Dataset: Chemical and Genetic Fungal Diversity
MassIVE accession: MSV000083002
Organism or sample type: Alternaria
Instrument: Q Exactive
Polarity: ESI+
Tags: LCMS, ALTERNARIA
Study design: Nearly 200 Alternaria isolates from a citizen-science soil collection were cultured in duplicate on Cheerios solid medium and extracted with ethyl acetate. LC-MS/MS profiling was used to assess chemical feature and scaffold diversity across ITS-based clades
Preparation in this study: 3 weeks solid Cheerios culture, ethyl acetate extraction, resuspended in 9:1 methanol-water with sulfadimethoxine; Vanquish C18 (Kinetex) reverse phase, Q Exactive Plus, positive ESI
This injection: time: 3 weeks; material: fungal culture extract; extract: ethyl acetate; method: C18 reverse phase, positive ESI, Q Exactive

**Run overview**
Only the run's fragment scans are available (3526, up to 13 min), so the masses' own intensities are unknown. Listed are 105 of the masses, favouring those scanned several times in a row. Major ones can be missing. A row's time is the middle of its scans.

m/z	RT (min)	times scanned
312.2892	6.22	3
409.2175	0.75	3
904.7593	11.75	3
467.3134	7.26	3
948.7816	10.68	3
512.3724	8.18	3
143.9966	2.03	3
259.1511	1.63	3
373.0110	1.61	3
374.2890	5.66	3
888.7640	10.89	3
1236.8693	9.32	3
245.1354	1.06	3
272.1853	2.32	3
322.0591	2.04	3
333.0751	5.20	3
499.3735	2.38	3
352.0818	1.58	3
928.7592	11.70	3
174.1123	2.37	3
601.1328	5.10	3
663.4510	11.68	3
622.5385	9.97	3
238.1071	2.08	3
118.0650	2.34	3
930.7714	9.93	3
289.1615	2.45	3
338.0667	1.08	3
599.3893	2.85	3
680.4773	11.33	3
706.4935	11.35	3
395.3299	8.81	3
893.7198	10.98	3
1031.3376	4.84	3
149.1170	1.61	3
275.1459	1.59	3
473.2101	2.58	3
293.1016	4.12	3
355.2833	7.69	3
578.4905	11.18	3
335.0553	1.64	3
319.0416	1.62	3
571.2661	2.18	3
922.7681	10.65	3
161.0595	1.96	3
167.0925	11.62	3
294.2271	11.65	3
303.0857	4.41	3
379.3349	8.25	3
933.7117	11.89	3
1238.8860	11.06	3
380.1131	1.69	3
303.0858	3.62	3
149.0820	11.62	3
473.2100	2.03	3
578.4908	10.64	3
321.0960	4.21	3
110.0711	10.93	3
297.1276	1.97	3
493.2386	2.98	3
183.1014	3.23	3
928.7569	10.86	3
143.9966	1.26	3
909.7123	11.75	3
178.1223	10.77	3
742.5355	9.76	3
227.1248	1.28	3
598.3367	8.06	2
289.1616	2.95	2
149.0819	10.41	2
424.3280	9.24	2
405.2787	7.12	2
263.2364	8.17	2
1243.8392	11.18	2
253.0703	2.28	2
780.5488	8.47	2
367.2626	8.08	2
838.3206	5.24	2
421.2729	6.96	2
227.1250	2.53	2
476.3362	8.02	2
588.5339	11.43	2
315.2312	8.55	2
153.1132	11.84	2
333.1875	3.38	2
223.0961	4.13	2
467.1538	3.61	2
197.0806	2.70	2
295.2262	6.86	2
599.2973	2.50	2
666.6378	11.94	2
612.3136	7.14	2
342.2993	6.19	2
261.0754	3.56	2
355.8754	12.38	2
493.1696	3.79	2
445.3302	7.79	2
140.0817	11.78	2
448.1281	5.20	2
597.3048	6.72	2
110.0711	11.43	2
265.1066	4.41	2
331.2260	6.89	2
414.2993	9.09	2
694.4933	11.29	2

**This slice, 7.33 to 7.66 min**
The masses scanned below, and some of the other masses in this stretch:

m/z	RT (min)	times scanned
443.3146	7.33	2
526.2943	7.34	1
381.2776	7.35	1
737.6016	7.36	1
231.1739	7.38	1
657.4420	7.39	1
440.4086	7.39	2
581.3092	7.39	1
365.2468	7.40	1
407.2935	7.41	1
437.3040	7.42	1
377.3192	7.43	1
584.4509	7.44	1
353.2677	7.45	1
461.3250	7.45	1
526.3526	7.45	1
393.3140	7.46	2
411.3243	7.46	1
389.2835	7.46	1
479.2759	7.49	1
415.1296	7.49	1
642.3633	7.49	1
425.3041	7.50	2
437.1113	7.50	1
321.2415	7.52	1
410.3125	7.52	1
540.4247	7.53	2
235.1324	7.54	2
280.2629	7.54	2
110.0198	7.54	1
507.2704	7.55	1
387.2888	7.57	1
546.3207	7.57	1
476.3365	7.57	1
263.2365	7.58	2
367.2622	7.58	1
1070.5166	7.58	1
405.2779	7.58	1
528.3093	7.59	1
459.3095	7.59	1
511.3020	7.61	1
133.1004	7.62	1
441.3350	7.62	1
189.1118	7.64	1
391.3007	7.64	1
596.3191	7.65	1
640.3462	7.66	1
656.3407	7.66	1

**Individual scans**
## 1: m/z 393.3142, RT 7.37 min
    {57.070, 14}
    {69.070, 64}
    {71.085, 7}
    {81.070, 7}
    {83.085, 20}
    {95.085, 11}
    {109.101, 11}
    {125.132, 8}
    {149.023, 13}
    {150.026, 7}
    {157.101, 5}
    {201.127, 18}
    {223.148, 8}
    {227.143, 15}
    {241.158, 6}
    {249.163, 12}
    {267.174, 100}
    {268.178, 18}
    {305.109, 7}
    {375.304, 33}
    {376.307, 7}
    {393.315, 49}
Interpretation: The ion is C28H41O+. Likely class: Steroids and steroid derivatives.
Fragment ions:
  393.315: C28H41O+ (precursor)
  375.304: C28H39+ (loss of H2O)
  267.174: C19H23O+
  249.163: C19H21+
  241.158: C17H21O+
  227.143: C16H19O+
  223.148: C17H19+
  201.127: C14H17O+
  157.101: C12H13+
  125.132: C9H17+
  109.101: C8H13+
  95.085: C7H11+
  83.085: C6H11+
  81.070: C6H9+
  71.085: C5H11+
  69.070: C5H9+
  57.070: C4H9+

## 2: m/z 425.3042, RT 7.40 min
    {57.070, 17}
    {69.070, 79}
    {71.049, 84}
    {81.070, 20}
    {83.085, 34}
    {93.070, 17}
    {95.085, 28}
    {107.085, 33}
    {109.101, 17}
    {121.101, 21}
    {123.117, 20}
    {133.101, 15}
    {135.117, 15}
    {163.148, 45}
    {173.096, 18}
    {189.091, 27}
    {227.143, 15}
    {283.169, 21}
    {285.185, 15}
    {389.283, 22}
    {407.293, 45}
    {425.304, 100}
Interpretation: The ion is C28H41O3+. Likely class: Steroids and steroid derivatives.
Fragment ions:
  425.304: C28H41O3+ (precursor)
  407.293: C28H39O2+ (loss of H2O)
  389.283: C28H37O+ (loss of 2 H2O)
  285.185: C19H25O2+
  283.169: C19H23O2+
  227.143: C16H19O+
  189.091: C12H13O2+
  173.096: C12H13O+
  163.148: C12H19+
  135.117: C10H15+
  133.101: C10H13+
  123.117: C9H15+
  121.101: C9H13+
  109.101: C8H13+
  107.085: C8H11+
  95.085: C7H11+
  93.070: C7H9+
  83.085: C6H11+
  81.070: C6H9+
  71.049: C4H7O+
  69.070: C5H9+
  57.070: C4H9+

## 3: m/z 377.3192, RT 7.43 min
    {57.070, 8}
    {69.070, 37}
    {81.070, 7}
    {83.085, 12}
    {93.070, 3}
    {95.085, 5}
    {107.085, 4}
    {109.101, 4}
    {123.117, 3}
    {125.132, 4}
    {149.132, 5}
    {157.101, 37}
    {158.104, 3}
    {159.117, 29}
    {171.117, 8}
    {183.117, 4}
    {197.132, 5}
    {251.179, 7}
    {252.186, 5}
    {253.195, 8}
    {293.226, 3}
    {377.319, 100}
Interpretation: The ion is C28H41+.
Fragment ions:
  377.319: C28H41+ (precursor)
  293.226: C22H29+ (loss of C6H12)
  253.195: C19H25+
  252.186: C19H24+•
  251.179: C19H23+
  197.132: C15H17+
  183.117: C14H15+
  171.117: C13H15+
  159.117: C12H15+
  157.101: C12H13+
  149.132: C11H17+
  125.132: C9H17+
  123.117: C9H15+
  109.101: C8H13+
  107.085: C8H11+
  95.085: C7H11+
  93.070: C7H9+
  83.085: C6H11+
  81.070: C6H9+
  69.070: C5H9+
  57.070: C4H9+
Structure candidates for C28H44O2 [M+H-2H2O]+, most likely first:
  CC1=C(C=CC2=CCCC3(C)C2CCC3C(C)C=CC(C)C(C)C)CC(O)CC1O: 6%
  CC(C)C(C)C=CC(C)C1CCC2C3=C(CCC21C)C1(C)CCC(O)CC1(O)C=C3 (in silico): 5%
  other: 89%

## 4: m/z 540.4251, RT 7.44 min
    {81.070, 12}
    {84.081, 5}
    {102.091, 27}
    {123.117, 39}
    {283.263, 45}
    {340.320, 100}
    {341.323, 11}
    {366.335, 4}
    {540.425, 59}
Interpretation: The ion is C31H58NO6+. Likely class: Fatty Acyls.
Fragment ions:
  540.425: C31H58NO6+ (precursor)
  366.335: C23H44NO2+
  340.320: C21H42NO2+
  283.263: C18H35O2+
  123.117: C9H15+
  102.091: C5H12NO+
  84.081: C5H10N+
  81.070: C6H9+

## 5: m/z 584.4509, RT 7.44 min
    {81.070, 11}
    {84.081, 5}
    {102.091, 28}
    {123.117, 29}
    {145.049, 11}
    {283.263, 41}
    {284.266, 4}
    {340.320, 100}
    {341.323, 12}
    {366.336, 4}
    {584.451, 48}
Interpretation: Likely formula C33H61NO7 ([M+H]+, ion C33H62NO7+). Likely class: Fatty Acyls.
Fragment ions:
  584.451: C33H62NO7+ (precursor)
  366.336: C23H44NO2+
  340.320: C21H42NO2+
  283.263: C18H35O2+
  145.049: C6H9O4+
  123.117: C9H15+
  102.091: C5H12NO+
  84.081: C5H10N+
  81.070: C6H9+
Structure candidates for C33H61NO7 [M+H]+, most likely first:
  CCCCCCCCCCCCCCCC(=O)OCCN1C(C)(C)CC(OC(=O)CCC(=O)OCCO)CC1(C)C (in silico): 19%
  other: 81%

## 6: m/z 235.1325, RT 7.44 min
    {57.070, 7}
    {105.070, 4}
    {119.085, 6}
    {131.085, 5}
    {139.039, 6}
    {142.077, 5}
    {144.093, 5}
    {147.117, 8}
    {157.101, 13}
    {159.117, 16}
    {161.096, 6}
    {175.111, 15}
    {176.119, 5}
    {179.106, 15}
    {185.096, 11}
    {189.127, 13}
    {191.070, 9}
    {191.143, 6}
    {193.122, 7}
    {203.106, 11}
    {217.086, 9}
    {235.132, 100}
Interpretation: The ion is C14H19O3+. Likely class: Pyrans.
Fragment ions:
  235.132: C14H19O3+ (precursor)
  203.106: C13H15O2+ (loss of CH4O)
  193.122: C12H17O2+ (loss of C2H2O)
  191.143: C13H19O+ (loss of CO2)
  191.070: C11H11O3+ (loss of C3H8)
  189.127: C13H17O+ (loss of CH2O2)
  185.096: C13H13O+
  179.106: C11H15O2+ (loss of C3H4O)
  176.119: C12H16O+•
  175.111: C12H15O+ (loss of C2H4O2)
  161.096: C11H13O+ (loss of C3H6O2)
  159.117: C12H15+ (loss of C2H4O3)
  157.101: C12H13+ (loss of C2H6O3)
  147.117: C11H15+ (loss of C3H4O3)
  144.093: C11H12+•
  142.077: C11H10+•
  139.039: C7H7O3+ (loss of C7H12)
  131.085: C10H11+
  119.085: C9H11+
  105.070: C8H9+
  57.070: C4H9+

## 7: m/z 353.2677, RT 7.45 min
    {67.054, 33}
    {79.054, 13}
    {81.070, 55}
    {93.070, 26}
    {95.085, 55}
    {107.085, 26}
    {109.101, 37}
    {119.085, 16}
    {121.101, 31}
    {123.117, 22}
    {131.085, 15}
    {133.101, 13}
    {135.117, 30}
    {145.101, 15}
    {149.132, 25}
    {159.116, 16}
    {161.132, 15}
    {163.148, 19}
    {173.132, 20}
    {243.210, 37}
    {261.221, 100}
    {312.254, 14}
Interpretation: [M+H]+ of MG 18:3, C21H36O4.
Fragment ions:
  261.221: C18H29O+ (loss of C3H8O3)
  243.210: C18H27+
  173.132: C13H17+
  163.148: C12H19+
  161.132: C12H17+
  159.116: C12H15+
  149.132: C11H17+
  145.101: C11H13+
  135.117: C10H15+
  133.101: C10H13+
  131.085: C10H11+
  123.117: C9H15+
  121.101: C9H13+
  119.085: C9H11+
  109.101: C8H13+
  107.085: C8H11+
  95.085: C7H11+
  93.070: C7H9+
  81.070: C6H9+
  79.054: C6H7+
  67.054: C5H7+

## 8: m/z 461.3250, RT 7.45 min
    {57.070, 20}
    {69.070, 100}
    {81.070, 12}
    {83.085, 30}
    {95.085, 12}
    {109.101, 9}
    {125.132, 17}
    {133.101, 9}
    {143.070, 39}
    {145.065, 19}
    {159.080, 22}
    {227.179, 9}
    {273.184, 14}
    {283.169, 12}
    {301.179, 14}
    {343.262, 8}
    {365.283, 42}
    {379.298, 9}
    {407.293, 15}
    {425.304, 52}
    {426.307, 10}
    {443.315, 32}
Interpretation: The ion is C28H45O5+.
Fragment ions:
  443.315: C28H43O4+ (loss of H2O)
  425.304: C28H41O3+ (loss of 2 H2O)
  407.293: C28H39O2+ (loss of 3 H2O)
  379.298: C27H39O+
  365.283: C26H37O+
  343.262: C23H35O2+
  301.179: C19H25O3+
  273.184: C18H25O2+
  227.179: C17H23+
  159.080: C11H11O+
  145.065: C10H9O+
  143.070: C7H11O3+
  133.101: C10H13+
  125.132: C9H17+
  109.101: C8H13+
  95.085: C7H11+
  83.085: C6H11+
  81.070: C6H9+
  69.070: C5H9+
  57.070: C4H9+

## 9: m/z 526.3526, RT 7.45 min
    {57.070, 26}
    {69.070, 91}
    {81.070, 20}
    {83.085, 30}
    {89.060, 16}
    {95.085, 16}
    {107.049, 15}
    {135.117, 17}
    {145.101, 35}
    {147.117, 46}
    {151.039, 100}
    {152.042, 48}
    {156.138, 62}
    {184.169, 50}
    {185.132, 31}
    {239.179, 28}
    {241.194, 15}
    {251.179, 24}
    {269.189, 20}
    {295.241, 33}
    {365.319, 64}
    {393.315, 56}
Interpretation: Fragments with one fitting formula: 156.138 C9H18NO+, 147.117 C11H15+, 145.101 C11H13+, 135.117 C10H15+, 107.049 C7H7O+, 95.085 C7H11+, 89.060 C4H9O2+, 83.085 C6H11+, 81.070 C6H9+, 69.070 C5H9+, 57.070 C4H9+. Often a marker: 89.060 (polyethylene glycol unit); isomers are possible.

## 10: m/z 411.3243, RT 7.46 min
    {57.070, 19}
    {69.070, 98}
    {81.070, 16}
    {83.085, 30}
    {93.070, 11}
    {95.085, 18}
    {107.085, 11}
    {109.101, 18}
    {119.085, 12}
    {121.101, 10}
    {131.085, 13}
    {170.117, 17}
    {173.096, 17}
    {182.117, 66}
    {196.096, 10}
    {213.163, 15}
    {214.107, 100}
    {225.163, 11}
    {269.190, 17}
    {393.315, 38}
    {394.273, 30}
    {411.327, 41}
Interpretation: The ion is C28H43O2+. This scan alone may not settle the call.
Fragment ions:
  411.327: C28H43O2+ (precursor)
  393.315: C28H41O+ (loss of H2O)
  269.190: C19H25O+
  225.163: C17H21+
  213.163: C16H21+
  173.096: C12H13O+
  131.085: C10H11+
  121.101: C9H13+
  119.085: C9H11+
  109.101: C8H13+
  107.085: C8H11+
  95.085: C7H11+
  93.070: C7H9+
  83.085: C6H11+
  81.070: C6H9+
  69.070: C5H9+
  57.070: C4H9+

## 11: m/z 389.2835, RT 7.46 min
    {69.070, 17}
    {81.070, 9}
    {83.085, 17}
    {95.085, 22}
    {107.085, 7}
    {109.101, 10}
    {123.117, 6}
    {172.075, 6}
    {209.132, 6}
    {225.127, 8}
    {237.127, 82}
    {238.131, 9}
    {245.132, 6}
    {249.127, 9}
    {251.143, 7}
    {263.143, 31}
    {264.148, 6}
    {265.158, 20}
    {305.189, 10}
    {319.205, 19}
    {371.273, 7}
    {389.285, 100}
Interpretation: The ion is best explained as C28H37O+.
Fragment ions:
  389.285: C28H37O+ (precursor)
  371.273: C28H35+ (loss of H2O)
  319.205: C23H27O+ (loss of C5H10)
  305.189: C22H25O+ (loss of C6H12)
  265.158: C19H21O+
  263.143: C19H19O+
  251.143: C18H19O+
  249.127: C18H17O+
  245.132: C19H17+
  237.127: C17H17O+
  225.127: C16H17O+
  209.132: C16H17+
  123.117: C9H15+
  109.101: C8H13+
  107.085: C8H11+
  95.085: C7H11+
  83.085: C6H11+
  81.070: C6H9+
  69.070: C5H9+

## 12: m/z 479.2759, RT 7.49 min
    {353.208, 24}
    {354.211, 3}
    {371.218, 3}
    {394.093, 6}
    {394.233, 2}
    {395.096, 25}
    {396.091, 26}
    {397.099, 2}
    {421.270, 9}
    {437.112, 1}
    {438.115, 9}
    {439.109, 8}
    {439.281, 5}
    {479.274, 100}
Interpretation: The ion is C28H40NaO5+. This scan alone may not settle the call.

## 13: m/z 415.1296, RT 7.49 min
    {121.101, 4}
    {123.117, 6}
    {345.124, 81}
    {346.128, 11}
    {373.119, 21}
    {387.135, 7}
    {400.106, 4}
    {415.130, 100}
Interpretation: Likely formula C23H23ClO5 ([M+H]+, ion C23H24ClO5+).
Fragment ions:
  415.130: C23H24ClO5+ (precursor)
  387.135: C22H24ClO4+ (loss of CO)
  373.119: C21H22ClO4+ (loss of C2H2O)
  345.124: C20H22ClO3+ (loss of C3H2O2)
  123.117: C9H15+
  121.101: C9H13+
Structure candidates for C23H23ClO5 [M+H]+, most likely first:
  CCC(C)C=C(C)C=CC1=CC2=C(Cl)C3=C(C(C)=O)C(=O)OC3(C)C(=O)C2=CO1: 20%
  Rubrorotiorin, CCC(C)C=C(C)C=CC1=CC2=C(Cl)C(=O)C3(C)OC(=O)C(C(C)=O)=C3C2=CO1: 19%
  other: 61%

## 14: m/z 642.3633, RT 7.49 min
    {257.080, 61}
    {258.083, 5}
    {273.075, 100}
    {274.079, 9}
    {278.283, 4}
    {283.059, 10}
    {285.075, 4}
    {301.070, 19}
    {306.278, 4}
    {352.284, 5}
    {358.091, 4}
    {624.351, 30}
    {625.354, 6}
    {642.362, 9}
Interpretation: Best ion formula, uncertain: C36H52NO9+.
Fragment ions:
  642.362: C36H52NO9+ (precursor)
  624.351: C36H50NO8+ (loss of H2O)
  358.091: C18H16NO7+
  352.284: C21H38NO3+
  306.278: C20H36NO+
  301.070: C16H13O6+
  285.075: C16H13O5+
  283.059: C16H11O5+
  278.283: C19H36N+
  273.075: C15H13O5+
  257.080: C15H13O4+

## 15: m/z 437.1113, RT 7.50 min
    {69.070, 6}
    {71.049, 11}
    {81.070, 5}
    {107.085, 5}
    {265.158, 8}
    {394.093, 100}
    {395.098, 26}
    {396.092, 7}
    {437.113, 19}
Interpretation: Comes out with scan 13, and together they fit one molecule, C23H23ClO5, as [M+H]+ there and [M+Na]+ here. So this ion is probably C23H23ClNaO5+.
Fragment ions:
  437.113: C23H23ClNaO5+ (precursor)
  394.093: C21H20ClNaO4+•
  265.158: C19H21O+
  107.085: C8H11+
  81.070: C6H9+
  71.049: C4H7O+
  69.070: C5H9+

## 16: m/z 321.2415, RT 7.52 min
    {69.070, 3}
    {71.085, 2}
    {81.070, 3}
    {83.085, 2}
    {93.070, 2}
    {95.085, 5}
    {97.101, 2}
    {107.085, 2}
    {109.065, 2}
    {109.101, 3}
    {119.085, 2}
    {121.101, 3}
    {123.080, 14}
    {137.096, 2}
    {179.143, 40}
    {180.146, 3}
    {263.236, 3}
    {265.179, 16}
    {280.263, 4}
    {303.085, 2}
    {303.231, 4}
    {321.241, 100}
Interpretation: Tentatively the lipid FA 20:4;O (C20H32O3, [M+H]+).
Fragment ions:
  321.241: C20H33O3+ (precursor)
  303.231: C20H31O2+ (loss of H2O)
  265.179: C16H25O3+ (loss of C4H8)
  263.236: C18H31O+ (loss of C2H2O2)
  179.143: C12H19O+
  137.096: C9H13O+
  123.080: C8H11O+
  121.101: C9H13+
  119.085: C9H11+
  109.101: C8H13+
  109.065: C7H9O+
  107.085: C8H11+
  97.101: C7H13+
  95.085: C7H11+
  93.070: C7H9+
  83.085: C6H11+
  81.070: C6H9+
  71.085: C5H11+
  69.070: C5H9+

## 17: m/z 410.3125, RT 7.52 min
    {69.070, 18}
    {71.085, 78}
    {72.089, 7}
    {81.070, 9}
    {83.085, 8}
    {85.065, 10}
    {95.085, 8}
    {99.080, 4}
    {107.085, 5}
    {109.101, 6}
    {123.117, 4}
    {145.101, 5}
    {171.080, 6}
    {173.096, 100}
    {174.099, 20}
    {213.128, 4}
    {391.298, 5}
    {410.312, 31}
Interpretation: The ion is C28H41O2+. What was isolated is the M+1 isotope of that ion.

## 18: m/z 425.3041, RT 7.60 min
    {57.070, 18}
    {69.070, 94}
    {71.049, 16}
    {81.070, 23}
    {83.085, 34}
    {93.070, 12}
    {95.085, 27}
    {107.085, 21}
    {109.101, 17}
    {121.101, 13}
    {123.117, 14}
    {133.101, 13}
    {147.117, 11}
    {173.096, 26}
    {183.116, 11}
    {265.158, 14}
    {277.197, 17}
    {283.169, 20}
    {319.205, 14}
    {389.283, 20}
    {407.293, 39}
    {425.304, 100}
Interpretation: The ion is C28H41O3+. Likely class: Steroids and steroid derivatives.
Fragment ions:
  425.304: C28H41O3+ (precursor)
  407.293: C28H39O2+ (loss of H2O)
  389.283: C28H37O+ (loss of 2 H2O)
  283.169: C19H23O2+
  265.158: C19H21O+
  183.116: C14H15+
  173.096: C12H13O+
  147.117: C11H15+
  133.101: C10H13+
  123.117: C9H15+
  121.101: C9H13+
  109.101: C8H13+
  107.085: C8H11+
  95.085: C7H11+
  93.070: C7H9+
  83.085: C6H11+
  81.070: C6H9+
  71.049: C4H7O+
  69.070: C5H9+
  57.070: C4H9+

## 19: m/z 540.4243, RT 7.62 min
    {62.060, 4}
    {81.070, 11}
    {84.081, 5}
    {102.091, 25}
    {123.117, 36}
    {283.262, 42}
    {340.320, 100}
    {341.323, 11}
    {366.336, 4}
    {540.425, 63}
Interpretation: Likely formula C31H57NO6 ([M+H]+, ion C31H58NO6+). Likely class: Fatty Acyls.
Fragment ions:
  540.425: C31H58NO6+ (precursor)
  366.336: C23H44NO2+
  340.320: C21H42NO2+
  283.262: C18H35O2+
  123.117: C9H15+
  102.091: C5H12NO+
  84.081: C5H10N+
  81.070: C6H9+
  62.060: C2H8NO+
Structure candidates for C31H57NO6 [M+H]+, most likely first:
  CCCCCCCCCCCCCCCC(=O)OCCN1C(C)(C)CC(OC(=O)CCC(=O)O)CC1(C)C (in silico): 23%
  other: 77%

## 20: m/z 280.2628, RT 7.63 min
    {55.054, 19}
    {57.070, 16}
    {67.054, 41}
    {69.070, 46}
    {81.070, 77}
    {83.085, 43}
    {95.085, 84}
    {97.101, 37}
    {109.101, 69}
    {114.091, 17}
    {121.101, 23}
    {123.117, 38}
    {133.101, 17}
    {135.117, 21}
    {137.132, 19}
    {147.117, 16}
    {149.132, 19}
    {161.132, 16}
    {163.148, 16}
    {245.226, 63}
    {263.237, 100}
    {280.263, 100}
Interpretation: Tentatively the lipid FA 18:2 amide (C18H33NO, [M+H]+).
Fragment ions:
  280.263: C18H34NO+ (precursor)
  263.237: C18H31O+ (loss of NH3)
  245.226: C18H29+ (loss of H2O + NH3)
  163.148: C12H19+
  149.132: C11H17+
  147.117: C11H15+
  137.132: C10H17+
  135.117: C10H15+
  133.101: C10H13+
  123.117: C9H15+
  121.101: C9H13+
  114.091: C6H12NO+
  109.101: C8H13+
  97.101: C7H13+
  95.085: C7H11+
  83.085: C6H11+
  81.070: C6H9+
  69.070: C5H9+
  67.054: C5H7+
  57.070: C4H9+
  55.054: C4H7+

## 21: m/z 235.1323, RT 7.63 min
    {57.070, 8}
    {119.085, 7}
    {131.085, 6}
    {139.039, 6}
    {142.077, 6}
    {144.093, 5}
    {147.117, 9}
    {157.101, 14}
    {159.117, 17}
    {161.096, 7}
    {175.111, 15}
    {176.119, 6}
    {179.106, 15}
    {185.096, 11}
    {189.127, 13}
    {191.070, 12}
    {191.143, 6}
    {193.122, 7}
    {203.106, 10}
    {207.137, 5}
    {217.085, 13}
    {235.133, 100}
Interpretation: The ion is C14H19O3+. Likely class: Pyrans.
Fragment ions:
  235.133: C14H19O3+ (precursor)
  207.137: C13H19O2+ (loss of CO)
  203.106: C13H15O2+ (loss of CH4O)
  193.122: C12H17O2+ (loss of C2H2O)
  191.143: C13H19O+ (loss of CO2)
  191.070: C11H11O3+ (loss of C3H8)
  189.127: C13H17O+ (loss of CH2O2)
  185.096: C13H13O+
  179.106: C11H15O2+ (loss of C3H4O)
  176.119: C12H16O+•
  175.111: C12H15O+ (loss of C2H4O2)
  161.096: C11H13O+ (loss of C3H6O2)
  159.117: C12H15+ (loss of C2H4O3)
  157.101: C12H13+ (loss of C2H6O3)
  147.117: C11H15+ (loss of C3H4O3)
  144.093: C11H12+•
  142.077: C11H10+•
  139.039: C7H7O3+ (loss of C7H12)
  131.085: C10H11+
  119.085: C9H11+
  57.070: C4H9+

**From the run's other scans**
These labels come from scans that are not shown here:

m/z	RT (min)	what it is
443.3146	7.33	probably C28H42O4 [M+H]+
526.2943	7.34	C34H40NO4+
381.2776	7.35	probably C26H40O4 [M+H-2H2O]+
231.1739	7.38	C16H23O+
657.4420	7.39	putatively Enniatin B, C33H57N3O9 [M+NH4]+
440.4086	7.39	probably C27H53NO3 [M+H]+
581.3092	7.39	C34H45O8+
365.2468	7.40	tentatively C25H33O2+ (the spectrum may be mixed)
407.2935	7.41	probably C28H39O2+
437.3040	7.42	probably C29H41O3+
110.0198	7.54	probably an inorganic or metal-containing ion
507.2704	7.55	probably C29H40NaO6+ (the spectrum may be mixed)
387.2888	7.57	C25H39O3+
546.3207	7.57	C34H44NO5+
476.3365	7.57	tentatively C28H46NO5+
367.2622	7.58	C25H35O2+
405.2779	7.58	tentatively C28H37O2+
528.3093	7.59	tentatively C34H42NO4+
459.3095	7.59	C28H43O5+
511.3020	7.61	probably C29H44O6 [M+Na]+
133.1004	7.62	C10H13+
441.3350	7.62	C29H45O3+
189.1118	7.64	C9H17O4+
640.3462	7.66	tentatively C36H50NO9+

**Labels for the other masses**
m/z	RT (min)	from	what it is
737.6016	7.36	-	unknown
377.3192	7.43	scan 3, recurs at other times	C28H41+ (perhaps background, or a peak's tail)
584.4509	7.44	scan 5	probably C33H61NO7 [M+H]+
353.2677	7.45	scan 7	MG 18:3, C21H36O4 [M+H]+
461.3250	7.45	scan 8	C28H45O5+
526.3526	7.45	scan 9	unknown
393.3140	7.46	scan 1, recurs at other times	C28H41O+ (perhaps background, or a peak's tail)
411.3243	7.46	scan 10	probably C28H43O2+
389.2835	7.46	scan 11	C28H37O+
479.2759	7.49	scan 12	probably C28H40NaO5+
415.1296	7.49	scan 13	probably C23H23ClO5 [M+H]+
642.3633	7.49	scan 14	tentatively C36H52NO9+
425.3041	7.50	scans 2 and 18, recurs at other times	C28H41O3+ (perhaps background, or a peak's tail)
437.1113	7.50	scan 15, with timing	probably [M+Na]+ of the molecule that gives 415.1296 (C23H23ClO5)
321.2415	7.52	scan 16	tentatively FA 20:4;O, C20H32O3 [M+H]+
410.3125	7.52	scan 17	perhaps an isotope peak of C28H41O2+
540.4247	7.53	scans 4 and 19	probably C31H57NO6 [M+H]+
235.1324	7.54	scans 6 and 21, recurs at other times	C14H19O3+ (perhaps background, or a peak's tail)
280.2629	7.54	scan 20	tentatively FA 18:2 amide, C18H33NO [M+H]+
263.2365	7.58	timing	probably [M+H-NH3]+ of the molecule that gives 280.2629 (tentatively FA 18:2 amide)
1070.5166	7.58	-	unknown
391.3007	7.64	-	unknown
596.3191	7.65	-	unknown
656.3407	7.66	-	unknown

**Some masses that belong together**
- At 7.49 min, 2 masses probably come from one molecule, C23H23ClO5: 415.1296 [M+H]+ and 437.1113 [M+Na]+.
- At 7.54 min, 2 masses probably come from one molecule, tentatively FA 18:2 amide (C18H33NO): 280.2629 [M+H]+ and 263.2365 [M+H-NH3]+.